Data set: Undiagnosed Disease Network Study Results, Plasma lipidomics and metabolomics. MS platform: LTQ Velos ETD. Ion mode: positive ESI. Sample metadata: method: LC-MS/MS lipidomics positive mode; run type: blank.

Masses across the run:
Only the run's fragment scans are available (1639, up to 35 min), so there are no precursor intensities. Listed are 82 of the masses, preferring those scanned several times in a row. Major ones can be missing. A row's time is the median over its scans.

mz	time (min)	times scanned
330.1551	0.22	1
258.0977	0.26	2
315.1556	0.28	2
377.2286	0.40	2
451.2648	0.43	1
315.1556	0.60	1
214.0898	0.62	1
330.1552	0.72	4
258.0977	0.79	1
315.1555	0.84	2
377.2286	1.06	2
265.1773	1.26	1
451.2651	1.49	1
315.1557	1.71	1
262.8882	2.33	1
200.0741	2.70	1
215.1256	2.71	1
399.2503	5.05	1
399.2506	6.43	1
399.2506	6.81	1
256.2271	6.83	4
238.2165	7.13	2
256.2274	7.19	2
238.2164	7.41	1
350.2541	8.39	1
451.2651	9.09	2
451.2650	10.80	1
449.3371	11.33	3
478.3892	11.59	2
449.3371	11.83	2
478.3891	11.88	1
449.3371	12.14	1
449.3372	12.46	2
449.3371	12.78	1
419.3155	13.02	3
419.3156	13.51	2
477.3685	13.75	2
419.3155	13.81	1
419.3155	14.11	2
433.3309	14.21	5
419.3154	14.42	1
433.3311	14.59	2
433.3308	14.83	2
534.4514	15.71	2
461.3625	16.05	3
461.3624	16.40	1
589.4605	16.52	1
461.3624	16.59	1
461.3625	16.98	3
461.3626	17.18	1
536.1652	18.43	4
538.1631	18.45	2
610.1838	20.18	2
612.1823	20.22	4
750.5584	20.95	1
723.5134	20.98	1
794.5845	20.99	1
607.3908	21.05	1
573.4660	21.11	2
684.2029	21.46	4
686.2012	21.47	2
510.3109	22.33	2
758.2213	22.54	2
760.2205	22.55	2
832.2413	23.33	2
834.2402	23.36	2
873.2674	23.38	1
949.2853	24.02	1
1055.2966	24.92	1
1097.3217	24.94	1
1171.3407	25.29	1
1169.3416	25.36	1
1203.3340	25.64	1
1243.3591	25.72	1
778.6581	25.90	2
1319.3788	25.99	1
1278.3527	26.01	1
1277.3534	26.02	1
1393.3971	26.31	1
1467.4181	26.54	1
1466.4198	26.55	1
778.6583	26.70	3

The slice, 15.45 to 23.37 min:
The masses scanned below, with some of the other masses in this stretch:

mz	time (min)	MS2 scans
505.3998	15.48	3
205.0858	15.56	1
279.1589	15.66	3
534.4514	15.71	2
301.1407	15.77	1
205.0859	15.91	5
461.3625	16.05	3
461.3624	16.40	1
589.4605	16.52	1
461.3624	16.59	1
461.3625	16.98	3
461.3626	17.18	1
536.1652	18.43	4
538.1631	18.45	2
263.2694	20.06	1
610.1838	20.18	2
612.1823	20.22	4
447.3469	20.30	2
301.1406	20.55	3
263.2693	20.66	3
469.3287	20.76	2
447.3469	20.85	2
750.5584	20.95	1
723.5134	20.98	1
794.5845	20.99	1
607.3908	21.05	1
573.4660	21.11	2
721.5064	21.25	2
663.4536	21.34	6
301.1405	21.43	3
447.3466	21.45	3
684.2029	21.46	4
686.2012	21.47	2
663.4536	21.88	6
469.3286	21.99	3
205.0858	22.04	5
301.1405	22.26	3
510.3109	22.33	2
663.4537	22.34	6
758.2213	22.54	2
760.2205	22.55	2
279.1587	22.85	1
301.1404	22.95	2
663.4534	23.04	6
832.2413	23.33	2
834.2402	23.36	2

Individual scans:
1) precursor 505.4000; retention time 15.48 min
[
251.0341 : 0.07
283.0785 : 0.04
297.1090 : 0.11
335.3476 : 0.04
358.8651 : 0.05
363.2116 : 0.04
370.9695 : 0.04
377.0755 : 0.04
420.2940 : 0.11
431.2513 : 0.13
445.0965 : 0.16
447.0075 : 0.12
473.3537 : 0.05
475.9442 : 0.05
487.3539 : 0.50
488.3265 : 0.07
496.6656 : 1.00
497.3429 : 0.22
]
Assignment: Ion formula probably C30H53N2O4+. A better scan would help confirm this. Much of the strong signal is not assigned to this ion.

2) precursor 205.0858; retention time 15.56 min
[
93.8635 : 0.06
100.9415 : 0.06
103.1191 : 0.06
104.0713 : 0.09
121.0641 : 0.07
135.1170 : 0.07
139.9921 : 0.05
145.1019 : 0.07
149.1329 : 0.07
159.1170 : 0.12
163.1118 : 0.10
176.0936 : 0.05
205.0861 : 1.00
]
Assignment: Ion formula probably C12H13O3+. A better scan would help confirm this.

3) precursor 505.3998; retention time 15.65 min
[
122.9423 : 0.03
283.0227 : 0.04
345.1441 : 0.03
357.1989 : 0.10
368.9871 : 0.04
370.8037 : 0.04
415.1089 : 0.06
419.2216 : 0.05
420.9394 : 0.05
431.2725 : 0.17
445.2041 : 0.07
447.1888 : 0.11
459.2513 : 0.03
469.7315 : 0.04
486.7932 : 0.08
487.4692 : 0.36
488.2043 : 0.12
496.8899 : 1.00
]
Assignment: Ion formula probably C30H53N2O4+. A better scan would help confirm this. Much of the strong signal is not assigned to this ion.

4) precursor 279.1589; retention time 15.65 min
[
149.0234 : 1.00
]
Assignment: Ion C16H23O4+, likely [M+H]+ of C16H22O4; structure open. Class: Benzene and substituted derivatives. A better scan would help confirm this.
Candidates for C16H22O4 [M+H]+, with the chance of each:
- 0.27 Dibutyl phthalate, CCCCOC(=O)c1ccccc1C(=O)OCCCC
- 0.06 Octyl hydrogen phthalate, CCCCCCCCOC(=O)c1ccccc1C(=O)O
- 0.06 Diisobutyl phthalate, CC(C)COC(=O)c1ccccc1C(=O)OCC(C)C
- 0.61 not listed

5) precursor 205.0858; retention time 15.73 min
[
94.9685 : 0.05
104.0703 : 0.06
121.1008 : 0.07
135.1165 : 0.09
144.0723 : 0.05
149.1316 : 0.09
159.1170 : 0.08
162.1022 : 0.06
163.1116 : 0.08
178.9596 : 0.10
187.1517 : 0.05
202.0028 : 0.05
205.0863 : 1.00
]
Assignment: Ion formula probably C12H13O3+. A better scan would help confirm this.

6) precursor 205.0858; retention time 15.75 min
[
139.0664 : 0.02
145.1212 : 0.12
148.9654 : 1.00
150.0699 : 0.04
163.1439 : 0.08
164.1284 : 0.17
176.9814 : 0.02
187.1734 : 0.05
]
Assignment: Ion formula probably C12H13O3+. A better scan would help confirm this. Much of the strong signal is not assigned to this ion.

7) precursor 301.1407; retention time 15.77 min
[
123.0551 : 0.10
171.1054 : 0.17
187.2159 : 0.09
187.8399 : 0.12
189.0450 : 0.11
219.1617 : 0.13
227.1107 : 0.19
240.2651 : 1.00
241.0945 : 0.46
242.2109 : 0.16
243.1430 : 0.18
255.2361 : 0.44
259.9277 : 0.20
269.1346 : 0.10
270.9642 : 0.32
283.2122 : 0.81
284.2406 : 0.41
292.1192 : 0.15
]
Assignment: Ion formula probably C16H22NaO4+. A better scan would help confirm this. Much of the strong signal is not assigned to this ion.

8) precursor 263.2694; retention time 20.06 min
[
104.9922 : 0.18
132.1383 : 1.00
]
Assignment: Ion formula probably C14H35N2O2+.

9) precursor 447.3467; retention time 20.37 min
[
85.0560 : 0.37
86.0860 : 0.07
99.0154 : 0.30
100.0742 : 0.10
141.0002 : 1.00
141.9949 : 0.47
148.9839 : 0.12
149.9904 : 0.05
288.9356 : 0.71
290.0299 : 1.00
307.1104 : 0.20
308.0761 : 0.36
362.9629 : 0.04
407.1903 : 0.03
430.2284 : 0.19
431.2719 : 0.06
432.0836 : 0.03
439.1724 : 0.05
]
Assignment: Ion formula probably C28H47O4+. A better scan would help confirm this. Much of the strong signal is not assigned to this ion.

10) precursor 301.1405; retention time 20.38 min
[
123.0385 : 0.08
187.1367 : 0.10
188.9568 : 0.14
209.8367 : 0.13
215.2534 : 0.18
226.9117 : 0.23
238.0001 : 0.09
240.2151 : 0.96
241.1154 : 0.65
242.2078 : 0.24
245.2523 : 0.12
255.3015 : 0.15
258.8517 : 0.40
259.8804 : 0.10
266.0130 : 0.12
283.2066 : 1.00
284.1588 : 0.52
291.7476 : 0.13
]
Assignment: Composition C16H22NaO4+; not identified further. Another ion of the same compound would help confirm this. Much of the strong signal is not assigned to this ion.

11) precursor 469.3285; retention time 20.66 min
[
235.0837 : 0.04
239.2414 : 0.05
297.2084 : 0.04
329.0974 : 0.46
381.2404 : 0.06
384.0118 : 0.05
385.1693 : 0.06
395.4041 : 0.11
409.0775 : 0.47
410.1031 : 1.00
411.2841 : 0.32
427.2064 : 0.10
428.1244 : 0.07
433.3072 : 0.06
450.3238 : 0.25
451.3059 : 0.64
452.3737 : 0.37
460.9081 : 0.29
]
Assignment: Ion formula probably C28H46NaO4+. Another ion of the same compound would help confirm this. Much of the strong signal is not assigned to this ion.

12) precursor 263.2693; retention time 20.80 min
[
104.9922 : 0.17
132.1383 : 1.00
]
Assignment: Ion formula probably C14H35N2O2+.

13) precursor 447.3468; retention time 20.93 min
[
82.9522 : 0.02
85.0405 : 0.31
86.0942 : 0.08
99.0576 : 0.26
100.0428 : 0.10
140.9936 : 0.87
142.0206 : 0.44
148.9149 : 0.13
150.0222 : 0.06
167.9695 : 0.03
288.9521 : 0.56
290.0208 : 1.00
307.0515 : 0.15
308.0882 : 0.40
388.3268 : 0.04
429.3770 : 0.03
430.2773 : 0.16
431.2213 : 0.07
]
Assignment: Ion formula probably C28H47O4+. Much of the strong signal is not assigned to this ion.

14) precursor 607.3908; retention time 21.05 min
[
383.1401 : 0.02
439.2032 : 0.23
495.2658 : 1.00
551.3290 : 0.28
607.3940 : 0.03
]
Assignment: Mass differences fit C4H8 to 551.3290. Ion C38H56O4P+, likely [M+H]+ of C38H55O4P; structure open. Class: Organic phosphoric acids and derivatives.
Candidates for C38H55O4P [M+H]+, with the chance of each:
- 0.16 CC(C)(C)c1ccc(OP(=O)(Oc2ccc(C(C)(C)C)cc2C(C)(C)C)Oc2ccc(C(C)(C)C)cc2C(C)(C)C)cc1 (in silico)
- 0.04 (2-tert-butylphenyl) bis(2,4-ditert-butylphenyl) phosphate, CC(C)(C)c1ccc(OP(=O)(Oc2ccccc2C(C)(C)C)Oc2ccc(C(C)(C)C)cc2C(C)(C)C)c(C(C)(C)C)c1
- 0.80 not listed

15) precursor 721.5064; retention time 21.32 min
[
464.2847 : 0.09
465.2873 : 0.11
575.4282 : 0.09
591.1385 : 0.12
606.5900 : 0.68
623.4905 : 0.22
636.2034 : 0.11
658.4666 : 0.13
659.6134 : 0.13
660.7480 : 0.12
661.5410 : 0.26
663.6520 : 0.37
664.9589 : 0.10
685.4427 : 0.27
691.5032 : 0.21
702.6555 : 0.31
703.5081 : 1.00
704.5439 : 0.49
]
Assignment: Ion formula probably C38H73O12+. A better scan would help confirm this. Much of the strong signal is not assigned to this ion.

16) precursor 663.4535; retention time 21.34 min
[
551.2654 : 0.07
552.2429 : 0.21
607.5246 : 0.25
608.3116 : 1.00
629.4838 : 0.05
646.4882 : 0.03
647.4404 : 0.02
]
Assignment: Composition C42H64O4P+; not identified further. A better scan would help confirm this. Much of the strong signal is not assigned to this ion.

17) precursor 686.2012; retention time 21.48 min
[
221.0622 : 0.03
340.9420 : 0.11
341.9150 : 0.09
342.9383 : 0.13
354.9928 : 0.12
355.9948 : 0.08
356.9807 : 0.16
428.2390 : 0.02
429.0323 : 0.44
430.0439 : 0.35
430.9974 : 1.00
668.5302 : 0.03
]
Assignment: Reads as siloxane background ion. A better scan would help confirm this.

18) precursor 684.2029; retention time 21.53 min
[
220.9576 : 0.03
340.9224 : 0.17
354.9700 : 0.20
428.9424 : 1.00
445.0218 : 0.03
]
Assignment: Reads as siloxane background ion. A better scan would help confirm this.

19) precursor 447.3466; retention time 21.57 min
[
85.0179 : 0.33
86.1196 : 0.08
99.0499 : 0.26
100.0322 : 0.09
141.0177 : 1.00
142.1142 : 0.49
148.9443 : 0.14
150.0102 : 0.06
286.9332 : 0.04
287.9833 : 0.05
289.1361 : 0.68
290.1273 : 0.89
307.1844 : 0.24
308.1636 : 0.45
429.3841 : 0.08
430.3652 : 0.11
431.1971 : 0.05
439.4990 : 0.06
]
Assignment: Ion formula probably C28H47O4+. A better scan would help confirm this. Much of the strong signal is not assigned to this ion.

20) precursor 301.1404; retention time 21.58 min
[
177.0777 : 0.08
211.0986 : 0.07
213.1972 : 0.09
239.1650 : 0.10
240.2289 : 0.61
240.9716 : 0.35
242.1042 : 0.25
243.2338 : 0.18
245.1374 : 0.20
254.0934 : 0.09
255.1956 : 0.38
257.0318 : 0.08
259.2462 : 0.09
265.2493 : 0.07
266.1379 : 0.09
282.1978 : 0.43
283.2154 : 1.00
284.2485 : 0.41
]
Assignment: Composition C16H22NaO4+; not identified further. Another ion of the same compound would help confirm this. Much of the strong signal is not assigned to this ion.

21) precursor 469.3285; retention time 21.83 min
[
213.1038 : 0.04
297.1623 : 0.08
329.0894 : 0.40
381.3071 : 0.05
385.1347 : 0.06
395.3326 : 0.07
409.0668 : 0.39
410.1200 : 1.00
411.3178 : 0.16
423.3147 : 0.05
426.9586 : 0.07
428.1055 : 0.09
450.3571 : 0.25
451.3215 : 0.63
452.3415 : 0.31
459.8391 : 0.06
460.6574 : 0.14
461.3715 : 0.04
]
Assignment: Ion formula probably C28H46NaO4+. Another ion of the same compound would help confirm this. Much of the strong signal is not assigned to this ion.

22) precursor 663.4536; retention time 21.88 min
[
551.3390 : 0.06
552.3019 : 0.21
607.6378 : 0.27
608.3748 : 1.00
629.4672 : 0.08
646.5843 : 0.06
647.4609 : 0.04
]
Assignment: Composition C42H64O4P+; not identified further. A better scan would help confirm this. Much of the strong signal is not assigned to this ion.

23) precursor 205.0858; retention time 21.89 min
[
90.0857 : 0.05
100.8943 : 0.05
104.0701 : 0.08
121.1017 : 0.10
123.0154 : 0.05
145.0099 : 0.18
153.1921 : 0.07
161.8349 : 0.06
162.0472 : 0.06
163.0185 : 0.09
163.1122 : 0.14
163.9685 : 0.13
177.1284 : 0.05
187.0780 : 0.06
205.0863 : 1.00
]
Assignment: Ion formula probably C12H13O3+. A better scan would help confirm this.

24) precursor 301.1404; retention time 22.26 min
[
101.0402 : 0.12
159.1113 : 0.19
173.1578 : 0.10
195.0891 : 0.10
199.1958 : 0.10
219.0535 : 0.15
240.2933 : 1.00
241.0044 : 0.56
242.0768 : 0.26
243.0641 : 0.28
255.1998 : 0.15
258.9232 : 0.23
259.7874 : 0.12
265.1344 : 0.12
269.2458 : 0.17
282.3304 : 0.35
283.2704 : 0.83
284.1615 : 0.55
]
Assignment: Ion formula probably C16H22NaO4+. Another ion of the same compound would help confirm this. Much of the strong signal is not assigned to this ion.

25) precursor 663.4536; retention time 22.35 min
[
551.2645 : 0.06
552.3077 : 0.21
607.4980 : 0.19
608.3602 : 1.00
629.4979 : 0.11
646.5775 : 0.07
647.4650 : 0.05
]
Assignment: Composition C42H64O4P+; not identified further. A better scan would help confirm this. Much of the strong signal is not assigned to this ion.

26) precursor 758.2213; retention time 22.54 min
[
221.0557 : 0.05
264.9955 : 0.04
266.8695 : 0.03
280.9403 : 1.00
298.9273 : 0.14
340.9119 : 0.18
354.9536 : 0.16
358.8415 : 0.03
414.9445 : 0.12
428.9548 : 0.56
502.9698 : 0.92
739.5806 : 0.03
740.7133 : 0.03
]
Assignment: Reads as siloxane background ion. A better scan would help confirm this.

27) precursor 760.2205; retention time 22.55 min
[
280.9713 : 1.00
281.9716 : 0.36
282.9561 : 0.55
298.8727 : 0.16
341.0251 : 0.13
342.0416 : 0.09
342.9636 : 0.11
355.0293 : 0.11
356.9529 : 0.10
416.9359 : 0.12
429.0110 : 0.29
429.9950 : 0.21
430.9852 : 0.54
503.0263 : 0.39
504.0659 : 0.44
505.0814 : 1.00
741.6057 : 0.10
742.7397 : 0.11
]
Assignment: Reads as siloxane background ion. A better scan would help confirm this.

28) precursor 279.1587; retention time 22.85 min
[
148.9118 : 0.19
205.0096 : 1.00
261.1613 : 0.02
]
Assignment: Composition C16H23O4+; not identified further. A better scan would help confirm this. Much of the strong signal is not assigned to this ion.

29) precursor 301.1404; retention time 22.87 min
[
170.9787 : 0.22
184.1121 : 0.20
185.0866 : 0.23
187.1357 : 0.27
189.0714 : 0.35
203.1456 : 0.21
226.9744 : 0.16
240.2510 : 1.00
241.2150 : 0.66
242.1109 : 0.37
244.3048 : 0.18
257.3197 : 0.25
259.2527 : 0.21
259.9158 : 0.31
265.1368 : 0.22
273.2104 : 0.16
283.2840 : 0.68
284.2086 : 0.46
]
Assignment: Ion formula probably C16H22NaO4+. A better scan would help confirm this. Much of the strong signal is not assigned to this ion.

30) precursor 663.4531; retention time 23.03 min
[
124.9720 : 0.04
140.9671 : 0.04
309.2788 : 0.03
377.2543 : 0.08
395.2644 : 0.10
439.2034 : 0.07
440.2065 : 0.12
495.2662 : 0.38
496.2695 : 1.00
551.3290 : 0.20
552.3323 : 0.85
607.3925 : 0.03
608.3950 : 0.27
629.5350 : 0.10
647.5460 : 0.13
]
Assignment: Likely Tris(2,4-di-tert-butylphenyl)phosphate, CC(C)(C)c1ccc(OP(=O)(Oc2ccc(C(C)(C)C)cc2C(C)(C)C)Oc2ccc(C(C)(C)C)cc2C(C)(C)C)c(C(C)(C)C)c1 (C42H63O4P, [M+H]+). Class: Organic phosphoric acids and derivatives.
Candidates for C42H63O4P [M+H]+, with the chance of each:
- 0.80 Tris(2,4-di-tert-butylphenyl)phosphate, CC(C)(C)c1ccc(OP(=O)(Oc2ccc(C(C)(C)C)cc2C(C)(C)C)Oc2ccc(C(C)(C)C)cc2C(C)(C)C)c(C(C)(C)C)c1
- 0.20 not listed

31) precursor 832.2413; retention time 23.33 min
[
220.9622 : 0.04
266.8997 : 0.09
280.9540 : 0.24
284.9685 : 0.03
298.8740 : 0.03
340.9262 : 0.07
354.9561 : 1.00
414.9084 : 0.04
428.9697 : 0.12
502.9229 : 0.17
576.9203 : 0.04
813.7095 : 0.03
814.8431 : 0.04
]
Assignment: Reads as siloxane background ion. A better scan would help confirm this.

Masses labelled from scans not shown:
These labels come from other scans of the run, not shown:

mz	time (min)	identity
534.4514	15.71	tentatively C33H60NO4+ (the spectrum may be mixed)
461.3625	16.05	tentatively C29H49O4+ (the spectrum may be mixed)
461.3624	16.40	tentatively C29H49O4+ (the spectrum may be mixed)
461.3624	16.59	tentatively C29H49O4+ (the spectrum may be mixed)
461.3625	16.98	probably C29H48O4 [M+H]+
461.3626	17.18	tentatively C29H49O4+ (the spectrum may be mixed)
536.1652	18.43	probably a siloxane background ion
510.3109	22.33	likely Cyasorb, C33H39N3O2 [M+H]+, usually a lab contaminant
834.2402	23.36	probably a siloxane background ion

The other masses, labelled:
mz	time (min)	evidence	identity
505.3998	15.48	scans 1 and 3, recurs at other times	tentatively C30H53N2O4+ (the spectrum may be mixed) (perhaps background, or a peak's tail)
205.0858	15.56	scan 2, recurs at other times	tentatively C12H13O3+ (perhaps background, or a peak's tail)
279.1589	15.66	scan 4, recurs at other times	probably C16H22O4 [M+H]+ (perhaps background, or a peak's tail)
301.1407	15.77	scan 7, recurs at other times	tentatively C16H22NaO4+ (the spectrum may be mixed) (perhaps background, or a peak's tail)
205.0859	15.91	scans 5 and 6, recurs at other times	tentatively C12H13O3+ (perhaps background, or a peak's tail)
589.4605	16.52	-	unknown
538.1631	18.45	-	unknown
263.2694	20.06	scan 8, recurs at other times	tentatively C14H35N2O2+ (perhaps background, or a peak's tail)
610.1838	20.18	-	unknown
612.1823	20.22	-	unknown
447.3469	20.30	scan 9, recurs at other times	tentatively C28H47O4+ (the spectrum may be mixed) (perhaps background, or a peak's tail)
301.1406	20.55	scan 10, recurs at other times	probably C16H22NaO4+ (the spectrum may be mixed) (perhaps background, or a peak's tail)
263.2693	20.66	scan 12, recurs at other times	tentatively C14H35N2O2+ (perhaps background, or a peak's tail)
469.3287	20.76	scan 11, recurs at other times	tentatively C28H46NaO4+ (the spectrum may be mixed) (perhaps background, or a peak's tail)
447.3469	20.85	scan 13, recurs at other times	tentatively C28H47O4+ (the spectrum may be mixed) (perhaps background, or a peak's tail)
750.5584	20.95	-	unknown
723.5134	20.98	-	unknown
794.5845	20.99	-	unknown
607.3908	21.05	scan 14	probably C38H55O4P [M+H]+
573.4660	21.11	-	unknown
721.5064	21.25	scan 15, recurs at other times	tentatively C38H73O12+ (the spectrum may be mixed) (perhaps background, or a peak's tail)
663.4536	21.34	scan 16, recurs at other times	probably C42H64O4P+ (the spectrum may be mixed) (perhaps background, or a peak's tail)
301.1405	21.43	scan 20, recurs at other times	probably C16H22NaO4+ (the spectrum may be mixed) (perhaps background, or a peak's tail)
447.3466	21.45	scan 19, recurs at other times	tentatively C28H47O4+ (the spectrum may be mixed) (perhaps background, or a peak's tail)
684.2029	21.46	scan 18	probably a siloxane background ion
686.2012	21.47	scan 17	probably a siloxane background ion
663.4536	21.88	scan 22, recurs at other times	probably C42H64O4P+ (the spectrum may be mixed) (perhaps background, or a peak's tail)
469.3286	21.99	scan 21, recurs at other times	tentatively C28H46NaO4+ (the spectrum may be mixed) (perhaps background, or a peak's tail)
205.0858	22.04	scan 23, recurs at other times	tentatively C12H13O3+ (perhaps background, or a peak's tail)
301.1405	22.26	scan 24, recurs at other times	tentatively C16H22NaO4+ (the spectrum may be mixed) (perhaps background, or a peak's tail)
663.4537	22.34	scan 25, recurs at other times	probably C42H64O4P+ (the spectrum may be mixed) (perhaps background, or a peak's tail)
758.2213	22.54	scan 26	probably a siloxane background ion
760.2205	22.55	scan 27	probably a siloxane background ion
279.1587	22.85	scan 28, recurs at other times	probably C16H23O4+ (the spectrum may be mixed) (perhaps background, or a peak's tail)
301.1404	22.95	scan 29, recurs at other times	tentatively C16H22NaO4+ (the spectrum may be mixed) (perhaps background, or a peak's tail)
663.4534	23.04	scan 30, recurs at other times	likely Tris(2,4-di-tert-butylphenyl)phosphate, C42H63O4P [M+H]+, usually a lab contaminant (perhaps background, or a peak's tail)
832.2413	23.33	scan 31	probably a siloxane background ion